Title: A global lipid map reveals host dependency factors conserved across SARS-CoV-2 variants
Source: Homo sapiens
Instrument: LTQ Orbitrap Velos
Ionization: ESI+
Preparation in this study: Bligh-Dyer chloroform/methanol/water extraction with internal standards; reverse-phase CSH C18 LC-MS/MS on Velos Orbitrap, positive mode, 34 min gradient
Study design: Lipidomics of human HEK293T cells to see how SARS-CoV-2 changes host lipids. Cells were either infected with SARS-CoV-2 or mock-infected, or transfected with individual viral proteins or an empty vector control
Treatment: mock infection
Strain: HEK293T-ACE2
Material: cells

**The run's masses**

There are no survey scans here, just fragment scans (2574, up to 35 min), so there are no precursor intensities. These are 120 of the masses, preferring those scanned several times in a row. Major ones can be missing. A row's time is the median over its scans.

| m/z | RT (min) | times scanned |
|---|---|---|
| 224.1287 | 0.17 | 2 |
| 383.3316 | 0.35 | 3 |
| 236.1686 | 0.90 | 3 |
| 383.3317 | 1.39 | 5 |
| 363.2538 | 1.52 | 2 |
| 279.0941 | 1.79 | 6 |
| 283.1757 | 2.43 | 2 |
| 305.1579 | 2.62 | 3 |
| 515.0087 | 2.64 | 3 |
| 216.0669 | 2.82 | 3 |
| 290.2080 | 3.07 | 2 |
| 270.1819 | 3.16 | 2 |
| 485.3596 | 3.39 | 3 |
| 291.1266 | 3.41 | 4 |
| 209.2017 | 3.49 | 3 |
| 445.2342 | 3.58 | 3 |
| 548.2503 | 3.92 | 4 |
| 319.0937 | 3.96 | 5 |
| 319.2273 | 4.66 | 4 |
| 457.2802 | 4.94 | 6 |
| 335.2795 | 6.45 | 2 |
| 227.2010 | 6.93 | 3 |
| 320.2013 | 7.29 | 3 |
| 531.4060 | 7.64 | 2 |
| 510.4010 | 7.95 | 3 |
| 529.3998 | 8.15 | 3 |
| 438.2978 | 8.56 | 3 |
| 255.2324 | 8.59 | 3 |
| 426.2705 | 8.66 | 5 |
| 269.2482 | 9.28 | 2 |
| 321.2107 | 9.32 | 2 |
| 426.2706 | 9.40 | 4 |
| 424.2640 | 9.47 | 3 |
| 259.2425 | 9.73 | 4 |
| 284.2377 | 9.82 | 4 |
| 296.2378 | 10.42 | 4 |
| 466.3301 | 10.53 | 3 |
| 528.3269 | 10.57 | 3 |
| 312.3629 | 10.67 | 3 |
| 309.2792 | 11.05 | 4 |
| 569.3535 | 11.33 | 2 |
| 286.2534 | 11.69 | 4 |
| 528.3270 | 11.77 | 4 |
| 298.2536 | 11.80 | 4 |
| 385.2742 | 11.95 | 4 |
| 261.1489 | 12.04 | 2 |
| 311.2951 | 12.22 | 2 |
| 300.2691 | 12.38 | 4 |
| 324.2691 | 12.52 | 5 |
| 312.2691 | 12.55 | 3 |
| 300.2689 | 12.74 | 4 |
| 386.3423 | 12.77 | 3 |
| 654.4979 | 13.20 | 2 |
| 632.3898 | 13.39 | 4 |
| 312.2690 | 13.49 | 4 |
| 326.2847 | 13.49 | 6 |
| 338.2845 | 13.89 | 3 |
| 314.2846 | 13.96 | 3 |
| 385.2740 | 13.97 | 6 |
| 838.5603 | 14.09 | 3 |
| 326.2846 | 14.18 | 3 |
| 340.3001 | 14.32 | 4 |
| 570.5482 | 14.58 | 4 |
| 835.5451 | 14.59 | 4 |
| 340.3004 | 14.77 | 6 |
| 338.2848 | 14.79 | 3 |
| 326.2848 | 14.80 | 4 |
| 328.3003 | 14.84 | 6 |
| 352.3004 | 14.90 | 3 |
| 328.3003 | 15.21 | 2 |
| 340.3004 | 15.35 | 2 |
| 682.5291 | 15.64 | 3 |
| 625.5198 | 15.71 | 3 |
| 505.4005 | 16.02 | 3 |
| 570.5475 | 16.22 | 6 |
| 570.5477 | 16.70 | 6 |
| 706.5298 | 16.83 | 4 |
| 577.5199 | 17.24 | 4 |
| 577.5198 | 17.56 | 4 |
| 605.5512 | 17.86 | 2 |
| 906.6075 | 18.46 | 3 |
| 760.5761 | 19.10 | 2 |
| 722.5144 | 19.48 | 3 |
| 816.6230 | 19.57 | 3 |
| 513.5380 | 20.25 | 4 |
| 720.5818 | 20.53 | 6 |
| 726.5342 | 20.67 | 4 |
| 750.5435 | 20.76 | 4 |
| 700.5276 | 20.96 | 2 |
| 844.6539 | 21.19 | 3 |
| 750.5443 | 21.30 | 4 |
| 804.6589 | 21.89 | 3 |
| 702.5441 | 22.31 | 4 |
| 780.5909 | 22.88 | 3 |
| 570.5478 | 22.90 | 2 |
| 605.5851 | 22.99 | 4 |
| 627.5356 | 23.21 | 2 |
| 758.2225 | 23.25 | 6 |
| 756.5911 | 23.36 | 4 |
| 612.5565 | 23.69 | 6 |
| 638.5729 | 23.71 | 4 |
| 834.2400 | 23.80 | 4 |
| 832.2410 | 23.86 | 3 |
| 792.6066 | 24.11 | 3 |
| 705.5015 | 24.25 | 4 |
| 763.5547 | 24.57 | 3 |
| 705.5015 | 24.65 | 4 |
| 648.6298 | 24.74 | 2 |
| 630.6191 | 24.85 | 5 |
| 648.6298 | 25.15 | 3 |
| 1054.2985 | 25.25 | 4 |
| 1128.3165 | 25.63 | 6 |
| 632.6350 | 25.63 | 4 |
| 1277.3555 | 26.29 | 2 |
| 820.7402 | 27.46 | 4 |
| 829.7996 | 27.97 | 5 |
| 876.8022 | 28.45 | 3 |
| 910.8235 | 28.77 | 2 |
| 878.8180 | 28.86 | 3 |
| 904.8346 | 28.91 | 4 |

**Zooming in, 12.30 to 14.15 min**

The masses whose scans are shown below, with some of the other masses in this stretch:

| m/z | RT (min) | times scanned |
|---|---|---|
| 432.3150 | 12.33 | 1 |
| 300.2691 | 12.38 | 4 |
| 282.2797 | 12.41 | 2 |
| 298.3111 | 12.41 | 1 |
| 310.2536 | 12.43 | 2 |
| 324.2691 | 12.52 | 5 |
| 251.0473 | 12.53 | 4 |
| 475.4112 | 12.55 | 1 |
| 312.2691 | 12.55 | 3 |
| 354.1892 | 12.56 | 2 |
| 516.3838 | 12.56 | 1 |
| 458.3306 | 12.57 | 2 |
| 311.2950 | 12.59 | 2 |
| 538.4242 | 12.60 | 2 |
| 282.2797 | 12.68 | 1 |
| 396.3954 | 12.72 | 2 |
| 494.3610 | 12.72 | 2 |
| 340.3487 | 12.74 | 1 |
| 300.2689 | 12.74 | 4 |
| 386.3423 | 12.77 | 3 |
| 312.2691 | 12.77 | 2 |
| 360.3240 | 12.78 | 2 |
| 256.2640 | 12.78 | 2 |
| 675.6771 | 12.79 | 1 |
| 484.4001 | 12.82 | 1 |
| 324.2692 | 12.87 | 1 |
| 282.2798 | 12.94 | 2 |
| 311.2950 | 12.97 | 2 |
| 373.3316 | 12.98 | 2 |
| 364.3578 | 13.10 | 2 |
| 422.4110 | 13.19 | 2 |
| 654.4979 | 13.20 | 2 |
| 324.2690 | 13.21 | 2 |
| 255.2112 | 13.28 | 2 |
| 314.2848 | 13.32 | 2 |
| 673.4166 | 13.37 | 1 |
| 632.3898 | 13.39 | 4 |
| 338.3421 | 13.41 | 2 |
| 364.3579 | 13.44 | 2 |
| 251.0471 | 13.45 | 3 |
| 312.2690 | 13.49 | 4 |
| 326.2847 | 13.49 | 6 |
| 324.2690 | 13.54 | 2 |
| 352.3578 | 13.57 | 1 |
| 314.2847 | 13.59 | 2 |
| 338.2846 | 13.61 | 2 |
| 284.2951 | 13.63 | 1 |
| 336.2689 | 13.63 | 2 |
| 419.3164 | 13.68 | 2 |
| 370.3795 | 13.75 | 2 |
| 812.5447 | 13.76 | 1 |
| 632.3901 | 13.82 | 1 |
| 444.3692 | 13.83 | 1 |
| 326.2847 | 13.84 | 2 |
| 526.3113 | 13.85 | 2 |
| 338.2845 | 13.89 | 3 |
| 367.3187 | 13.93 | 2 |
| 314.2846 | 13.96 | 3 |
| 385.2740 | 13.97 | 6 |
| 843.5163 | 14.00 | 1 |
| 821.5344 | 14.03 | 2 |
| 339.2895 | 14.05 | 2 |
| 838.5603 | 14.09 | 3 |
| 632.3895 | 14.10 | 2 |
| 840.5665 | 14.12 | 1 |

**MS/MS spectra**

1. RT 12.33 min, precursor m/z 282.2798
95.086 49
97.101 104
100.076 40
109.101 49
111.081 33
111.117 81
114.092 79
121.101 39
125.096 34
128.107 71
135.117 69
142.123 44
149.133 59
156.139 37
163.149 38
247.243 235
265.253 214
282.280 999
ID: A weak lead: FA 18:1 amide, C18H35NO, [M+H]+. Estimated probability 0.61.
Peak formulas, by exact mass: 282.280: precursor; 265.253: C18H33O+ (loss of NH3); 247.243: C18H31+ (loss of H2O + NH3); 156.139: C9H18NO+; 149.133: C11H17+; 142.123: C8H16NO+; 135.117: C10H15+; 128.107: C7H14NO+; 125.096: C8H13O+; 121.101: C9H13+; 114.092: C6H12NO+; 111.117: C8H15+; 111.081: C7H11O+; 109.101: C8H13+; 100.076: C5H10NO+; 97.101: C7H13+; 95.086: C7H11+

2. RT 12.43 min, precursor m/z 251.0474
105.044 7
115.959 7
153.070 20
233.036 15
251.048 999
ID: Likely formula C12H11O4P ([M+H]+, ion C12H12O4P+). Estimated probability 0.75.
Ranked candidates for C12H11O4P [M+H]+: 35% (4-phenylphenyl) dihydrogen phosphate, O=P(O)(O)Oc1ccc(-c2ccccc2)cc1; 4% (2-phenoxyphenyl)phosphonic acid, O=P(O)(O)c1ccccc1Oc1ccccc1; 4% (3-phenylphenyl) dihydrogen phosphate, O=P(O)(O)Oc1cccc(-c2ccccc2)c1; 3% [2-(4-hydroxyphenyl)phenyl]phosphonic acid, O=P(O)(O)c1ccccc1-c1ccc(O)cc1; 54% other
Peak formulas, by exact mass: 251.048: precursor; 233.036: C12H10O3P+ (loss of H2O); 153.070: C12H9+ (loss of H3PO4)

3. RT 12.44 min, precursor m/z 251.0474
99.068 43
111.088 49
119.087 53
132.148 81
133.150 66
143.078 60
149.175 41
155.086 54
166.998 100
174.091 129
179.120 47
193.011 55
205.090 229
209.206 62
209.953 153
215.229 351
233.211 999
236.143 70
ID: Ion formula probably C12H12O4P+. This scan alone may not settle the call. Some main peaks are unassigned, so the spectrum may be mixed.

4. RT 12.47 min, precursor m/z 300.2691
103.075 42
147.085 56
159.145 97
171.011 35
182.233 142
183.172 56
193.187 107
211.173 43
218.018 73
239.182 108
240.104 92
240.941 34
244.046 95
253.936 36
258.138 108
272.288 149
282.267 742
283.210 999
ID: Ion formula probably C21H34N+. This scan alone may not settle the call. Some main peaks are unassigned, so the spectrum may be mixed.

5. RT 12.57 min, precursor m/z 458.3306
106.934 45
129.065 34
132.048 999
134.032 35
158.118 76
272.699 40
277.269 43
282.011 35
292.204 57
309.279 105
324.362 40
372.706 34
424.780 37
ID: By mass alone: 158.118 C8H16NO2+. Formula candidates: C25H48NO4S+ 0.42.

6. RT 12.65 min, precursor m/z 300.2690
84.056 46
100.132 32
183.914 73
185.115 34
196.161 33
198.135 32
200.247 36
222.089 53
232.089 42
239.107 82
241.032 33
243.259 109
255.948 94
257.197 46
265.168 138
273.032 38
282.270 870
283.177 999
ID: Ion formula probably C21H34N+. This scan alone may not settle the call. Some main peaks are unassigned, so the spectrum may be mixed.

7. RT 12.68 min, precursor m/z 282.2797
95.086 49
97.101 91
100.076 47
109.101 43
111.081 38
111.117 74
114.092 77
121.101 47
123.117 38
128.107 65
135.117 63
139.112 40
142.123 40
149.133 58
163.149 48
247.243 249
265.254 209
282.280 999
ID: A weak lead: FA 18:1 amide, C18H35NO, [M+H]+. Estimated probability 0.61.
Peak formulas, by exact mass: 282.280: precursor; 265.254: C18H33O+ (loss of NH3); 247.243: C18H31+ (loss of H2O + NH3); 149.133: C11H17+; 142.123: C8H16NO+; 139.112: C9H15O+; 135.117: C10H15+; 128.107: C7H14NO+; 123.117: C9H15+; 121.101: C9H13+; 114.092: C6H12NO+; 111.117: C8H15+; 111.081: C7H11O+; 109.101: C8H13+; 100.076: C5H10NO+; 97.101: C7H13+; 95.086: C7H11+

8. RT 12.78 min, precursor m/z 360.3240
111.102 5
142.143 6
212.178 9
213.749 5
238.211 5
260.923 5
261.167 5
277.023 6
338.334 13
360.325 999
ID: Ion formula probably C22H43NNaO+. This ion alone may not settle the call.

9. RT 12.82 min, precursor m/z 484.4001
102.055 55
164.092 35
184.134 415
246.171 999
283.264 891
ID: Ion formula C28H54NO5+; adduct and structure open. Estimated probability 0.98. Class: Fatty Acyls.
Peak formulas, by exact mass: 283.264: C18H35O2+; 246.171: C12H24NO4+; 184.134: C10H18NO2+; 102.055: C4H8NO2+

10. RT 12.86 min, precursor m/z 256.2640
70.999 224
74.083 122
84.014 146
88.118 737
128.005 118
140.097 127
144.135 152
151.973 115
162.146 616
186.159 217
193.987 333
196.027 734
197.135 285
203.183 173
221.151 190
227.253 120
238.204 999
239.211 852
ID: Ion formula probably C16H34NO+. This scan alone may not settle the call. Some main peaks are unassigned, so the spectrum may be mixed.

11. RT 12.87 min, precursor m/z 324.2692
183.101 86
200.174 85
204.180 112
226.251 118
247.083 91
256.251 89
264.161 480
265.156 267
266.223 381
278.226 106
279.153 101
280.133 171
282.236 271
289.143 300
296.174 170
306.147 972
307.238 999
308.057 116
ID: Ion formula probably C23H34N+. This scan alone may not settle the call. Some main peaks are unassigned, so the spectrum may be mixed.

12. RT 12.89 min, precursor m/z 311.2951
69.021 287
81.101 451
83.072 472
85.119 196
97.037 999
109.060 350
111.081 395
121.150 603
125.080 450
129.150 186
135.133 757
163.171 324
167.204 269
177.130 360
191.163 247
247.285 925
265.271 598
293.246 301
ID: Ion formula probably C20H39O2+. Some main peaks are unassigned, so the spectrum may be mixed.

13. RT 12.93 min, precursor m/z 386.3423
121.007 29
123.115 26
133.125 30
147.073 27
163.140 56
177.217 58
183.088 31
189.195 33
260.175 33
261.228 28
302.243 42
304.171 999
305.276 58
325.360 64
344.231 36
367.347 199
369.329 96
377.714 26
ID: Ion formula probably C26H44NO+. This scan alone may not settle the call. Some main peaks are unassigned, so the spectrum may be mixed.

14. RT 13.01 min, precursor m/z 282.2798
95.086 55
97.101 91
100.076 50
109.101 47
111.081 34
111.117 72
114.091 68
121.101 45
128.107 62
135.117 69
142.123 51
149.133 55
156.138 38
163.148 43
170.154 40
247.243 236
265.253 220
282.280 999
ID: A weak lead: FA 18:1 amide, C18H35NO, [M+H]+. Estimated probability 0.61.
Peak formulas, by exact mass: 282.280: precursor; 265.253: C18H33O+ (loss of NH3); 247.243: C18H31+ (loss of H2O + NH3); 170.154: C10H20NO+; 156.138: C9H18NO+; 149.133: C11H17+; 142.123: C8H16NO+; 135.117: C10H15+; 128.107: C7H14NO+; 121.101: C9H13+; 114.091: C6H12NO+; 111.117: C8H15+; 111.081: C7H11O+; 109.101: C8H13+; 100.076: C5H10NO+; 97.101: C7H13+; 95.086: C7H11+

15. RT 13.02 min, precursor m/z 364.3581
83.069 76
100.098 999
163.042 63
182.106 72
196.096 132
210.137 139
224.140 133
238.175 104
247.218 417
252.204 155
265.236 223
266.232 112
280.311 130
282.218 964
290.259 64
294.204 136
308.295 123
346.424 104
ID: Ion formula probably C24H46NO+. This scan alone may not settle the call. Some main peaks are unassigned, so the spectrum may be mixed.

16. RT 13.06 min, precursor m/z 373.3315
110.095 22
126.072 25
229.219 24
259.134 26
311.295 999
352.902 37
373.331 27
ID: Tentatively 2-(2-hydroxyethoxy)ethyl octadecanoate, CCCCCCCCCCCCCCCCCC(=O)OCCOCCO or a related isomer (C22H44O4, [M+H]+). Estimated probability 0.65. Class: Fatty Acyls.
Peak formulas, by exact mass: 373.331: precursor; 311.295: C20H39O2+ (loss of C2H6O2)

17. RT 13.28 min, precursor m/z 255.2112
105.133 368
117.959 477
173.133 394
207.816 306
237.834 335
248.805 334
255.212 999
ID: Ion formula probably C19H27+. This scan alone may not settle the call.

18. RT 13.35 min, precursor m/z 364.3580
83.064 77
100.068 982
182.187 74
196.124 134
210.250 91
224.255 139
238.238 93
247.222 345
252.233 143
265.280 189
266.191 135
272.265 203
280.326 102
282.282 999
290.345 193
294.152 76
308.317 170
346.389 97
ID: Ion formula probably C24H46NO+. This scan alone may not settle the call. Some main peaks are unassigned, so the spectrum may be mixed.

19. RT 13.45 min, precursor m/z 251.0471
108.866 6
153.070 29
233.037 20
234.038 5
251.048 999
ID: Likely formula C12H11O4P ([M+H]+, ion C12H12O4P+). Estimated probability 0.75.
Ranked candidates for C12H11O4P [M+H]+: 35% (4-phenylphenyl) dihydrogen phosphate, O=P(O)(O)Oc1ccc(-c2ccccc2)cc1; 4% (3-phenylphenyl) dihydrogen phosphate, O=P(O)(O)Oc1cccc(-c2ccccc2)c1; 4% (4-hydroxy-2-phenylphenyl)phosphonic acid, O=P(O)(O)c1ccc(O)cc1-c1ccccc1; 57% other
Peak formulas, by exact mass: 251.048: precursor; 233.037: C12H10O3P+ (loss of H2O); 153.070: C12H9+ (loss of H3PO4)

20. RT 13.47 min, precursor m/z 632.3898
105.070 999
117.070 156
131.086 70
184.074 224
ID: By mass alone: 131.086 C10H11+, 117.070 C9H9+, 105.070 C8H9+. Formula candidates: C32H55N3NaO8+ 0.09.

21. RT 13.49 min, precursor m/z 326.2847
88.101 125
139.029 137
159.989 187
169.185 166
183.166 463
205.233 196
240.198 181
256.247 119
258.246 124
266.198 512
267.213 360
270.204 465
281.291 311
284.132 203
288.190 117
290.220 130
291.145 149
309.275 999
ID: Ion formula probably C23H36N+. This scan alone may not settle the call. Some main peaks are unassigned, so the spectrum may be mixed.

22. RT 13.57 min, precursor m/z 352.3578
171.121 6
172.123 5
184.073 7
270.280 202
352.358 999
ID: Ion formula C23H46NO+; adduct and structure open. Estimated probability 0.98.
Ranked candidates for C23H45NO [M+H]+: 12% N-cyclohexylheptadecanamide, CCCCCCCCCCCCCCCCC(=O)NC1CCCCC1; 88% other
Peak formulas, by exact mass: 352.358: precursor; 270.280: C17H36NO+ (loss of C6H10)

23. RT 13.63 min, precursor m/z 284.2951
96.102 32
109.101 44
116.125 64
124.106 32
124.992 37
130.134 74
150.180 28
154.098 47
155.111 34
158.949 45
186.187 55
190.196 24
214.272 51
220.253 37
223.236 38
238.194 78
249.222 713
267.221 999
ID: Ion formula probably C18H38NO+. Some main peaks are unassigned, so the spectrum may be mixed.

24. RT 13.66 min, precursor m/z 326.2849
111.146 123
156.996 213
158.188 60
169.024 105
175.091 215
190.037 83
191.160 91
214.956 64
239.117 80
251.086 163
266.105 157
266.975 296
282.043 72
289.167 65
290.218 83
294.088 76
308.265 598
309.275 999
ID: Ion formula probably C23H36N+. This scan alone may not settle the call. Some main peaks are unassigned, so the spectrum may be mixed.

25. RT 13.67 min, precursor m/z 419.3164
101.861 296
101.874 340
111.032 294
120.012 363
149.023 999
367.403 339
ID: Ion formula probably C26H43O4+.

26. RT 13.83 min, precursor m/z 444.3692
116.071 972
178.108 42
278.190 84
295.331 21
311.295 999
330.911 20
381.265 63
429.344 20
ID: Likely formula C25H49NO5 ([M+H]+, ion C25H50NO5+). Estimated probability 0.96.
Peak formulas, by exact mass: 311.295: C20H39O2+; 178.108: C7H16NO4+; 116.071: C5H10NO2+

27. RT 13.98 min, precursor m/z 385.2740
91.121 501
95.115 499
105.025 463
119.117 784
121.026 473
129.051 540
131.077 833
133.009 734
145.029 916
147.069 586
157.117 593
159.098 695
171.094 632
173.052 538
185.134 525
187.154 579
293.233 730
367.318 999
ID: Ion formula C25H37O3+; adduct and structure open. This scan alone may not settle the call. Some main peaks are unassigned, so the spectrum may be mixed.

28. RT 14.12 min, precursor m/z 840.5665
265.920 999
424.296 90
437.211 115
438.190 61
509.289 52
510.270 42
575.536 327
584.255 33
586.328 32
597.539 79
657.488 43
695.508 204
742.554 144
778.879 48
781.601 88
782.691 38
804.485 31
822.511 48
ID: Ion formula probably C46H81NO10P+. What was isolated is the M+2 isotope of that ion.

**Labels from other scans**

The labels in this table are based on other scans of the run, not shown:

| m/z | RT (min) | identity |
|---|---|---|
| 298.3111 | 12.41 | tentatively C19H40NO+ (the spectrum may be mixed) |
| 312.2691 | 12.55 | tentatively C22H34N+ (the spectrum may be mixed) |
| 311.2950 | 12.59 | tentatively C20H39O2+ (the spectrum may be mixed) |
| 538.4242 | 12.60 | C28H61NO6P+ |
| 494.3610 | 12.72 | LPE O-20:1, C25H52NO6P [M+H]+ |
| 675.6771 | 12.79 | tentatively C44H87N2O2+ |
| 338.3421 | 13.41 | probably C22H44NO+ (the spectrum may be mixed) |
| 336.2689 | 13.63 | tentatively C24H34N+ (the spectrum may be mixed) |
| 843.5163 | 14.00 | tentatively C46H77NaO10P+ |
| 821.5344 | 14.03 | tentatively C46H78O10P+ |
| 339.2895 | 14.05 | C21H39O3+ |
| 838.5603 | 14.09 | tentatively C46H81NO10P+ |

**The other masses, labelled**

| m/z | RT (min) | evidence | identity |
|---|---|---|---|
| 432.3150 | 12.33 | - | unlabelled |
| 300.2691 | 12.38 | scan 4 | tentatively C21H34N+ (the spectrum may be mixed) |
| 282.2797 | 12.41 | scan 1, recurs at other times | tentatively FA 18:1 amide, C18H35NO [M+H]+, usually a lab contaminant (perhaps background, or a peak's tail) |
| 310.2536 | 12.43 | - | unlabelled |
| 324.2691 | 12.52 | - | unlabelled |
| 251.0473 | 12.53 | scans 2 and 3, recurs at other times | probably C12H11O4P [M+H]+ (perhaps background, or a peak's tail) |
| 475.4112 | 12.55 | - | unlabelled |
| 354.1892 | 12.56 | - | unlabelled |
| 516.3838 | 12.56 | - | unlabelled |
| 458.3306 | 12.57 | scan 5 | unlabelled |
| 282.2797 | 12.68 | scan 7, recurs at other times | tentatively FA 18:1 amide, C18H35NO [M+H]+, usually a lab contaminant (perhaps background, or a peak's tail) |
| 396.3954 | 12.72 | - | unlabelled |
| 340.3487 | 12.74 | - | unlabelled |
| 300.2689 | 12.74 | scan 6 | tentatively C21H34N+ (the spectrum may be mixed) |
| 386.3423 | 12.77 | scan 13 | tentatively C26H44NO+ (the spectrum may be mixed) |
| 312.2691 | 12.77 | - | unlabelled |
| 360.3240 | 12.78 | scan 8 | tentatively C22H43NNaO+ |
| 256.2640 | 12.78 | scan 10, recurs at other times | tentatively C16H34NO+ (the spectrum may be mixed) (perhaps background, or a peak's tail) |
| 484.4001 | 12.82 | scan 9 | C28H54NO5+ |
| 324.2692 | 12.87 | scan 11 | tentatively C23H34N+ (the spectrum may be mixed) |
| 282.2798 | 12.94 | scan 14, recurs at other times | tentatively FA 18:1 amide, C18H35NO [M+H]+, usually a lab contaminant (perhaps background, or a peak's tail) |
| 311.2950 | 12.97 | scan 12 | tentatively C20H39O2+ (the spectrum may be mixed) |
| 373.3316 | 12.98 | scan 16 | tentatively 2-(2-hydroxyethoxy)ethyl octadecanoate or an isomer, C22H44O4 [M+H]+, usually a lab contaminant |
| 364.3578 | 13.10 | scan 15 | tentatively C24H46NO+ (the spectrum may be mixed) |
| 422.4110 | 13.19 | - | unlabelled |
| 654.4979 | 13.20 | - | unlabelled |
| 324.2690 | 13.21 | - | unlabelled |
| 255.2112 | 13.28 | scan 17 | tentatively C19H27+ |
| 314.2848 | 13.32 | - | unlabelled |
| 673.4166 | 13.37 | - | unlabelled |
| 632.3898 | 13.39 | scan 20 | unlabelled |
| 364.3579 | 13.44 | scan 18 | tentatively C24H46NO+ (the spectrum may be mixed) |
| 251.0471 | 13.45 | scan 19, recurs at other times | probably C12H11O4P [M+H]+ (perhaps background, or a peak's tail) |
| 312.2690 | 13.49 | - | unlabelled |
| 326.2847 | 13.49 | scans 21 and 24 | tentatively C23H36N+ (the spectrum may be mixed) |
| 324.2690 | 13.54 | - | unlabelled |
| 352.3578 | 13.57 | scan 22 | C23H46NO+ |
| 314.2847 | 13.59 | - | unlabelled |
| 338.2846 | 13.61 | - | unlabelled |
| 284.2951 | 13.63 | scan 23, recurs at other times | tentatively C18H38NO+ (the spectrum may be mixed) (perhaps background, or a peak's tail) |
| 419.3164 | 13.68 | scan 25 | tentatively C26H43O4+ |
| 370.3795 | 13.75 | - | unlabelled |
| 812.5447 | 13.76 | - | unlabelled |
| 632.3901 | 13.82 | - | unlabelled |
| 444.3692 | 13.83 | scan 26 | probably C25H49NO5 [M+H]+ |
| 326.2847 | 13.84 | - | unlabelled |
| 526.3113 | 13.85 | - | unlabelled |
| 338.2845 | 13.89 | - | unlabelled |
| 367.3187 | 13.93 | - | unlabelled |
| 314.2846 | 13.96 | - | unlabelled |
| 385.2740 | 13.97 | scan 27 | probably C25H37O3+ (the spectrum may be mixed) |
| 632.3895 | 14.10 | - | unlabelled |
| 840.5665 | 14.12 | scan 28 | perhaps an isotope peak of C46H81NO10P+ |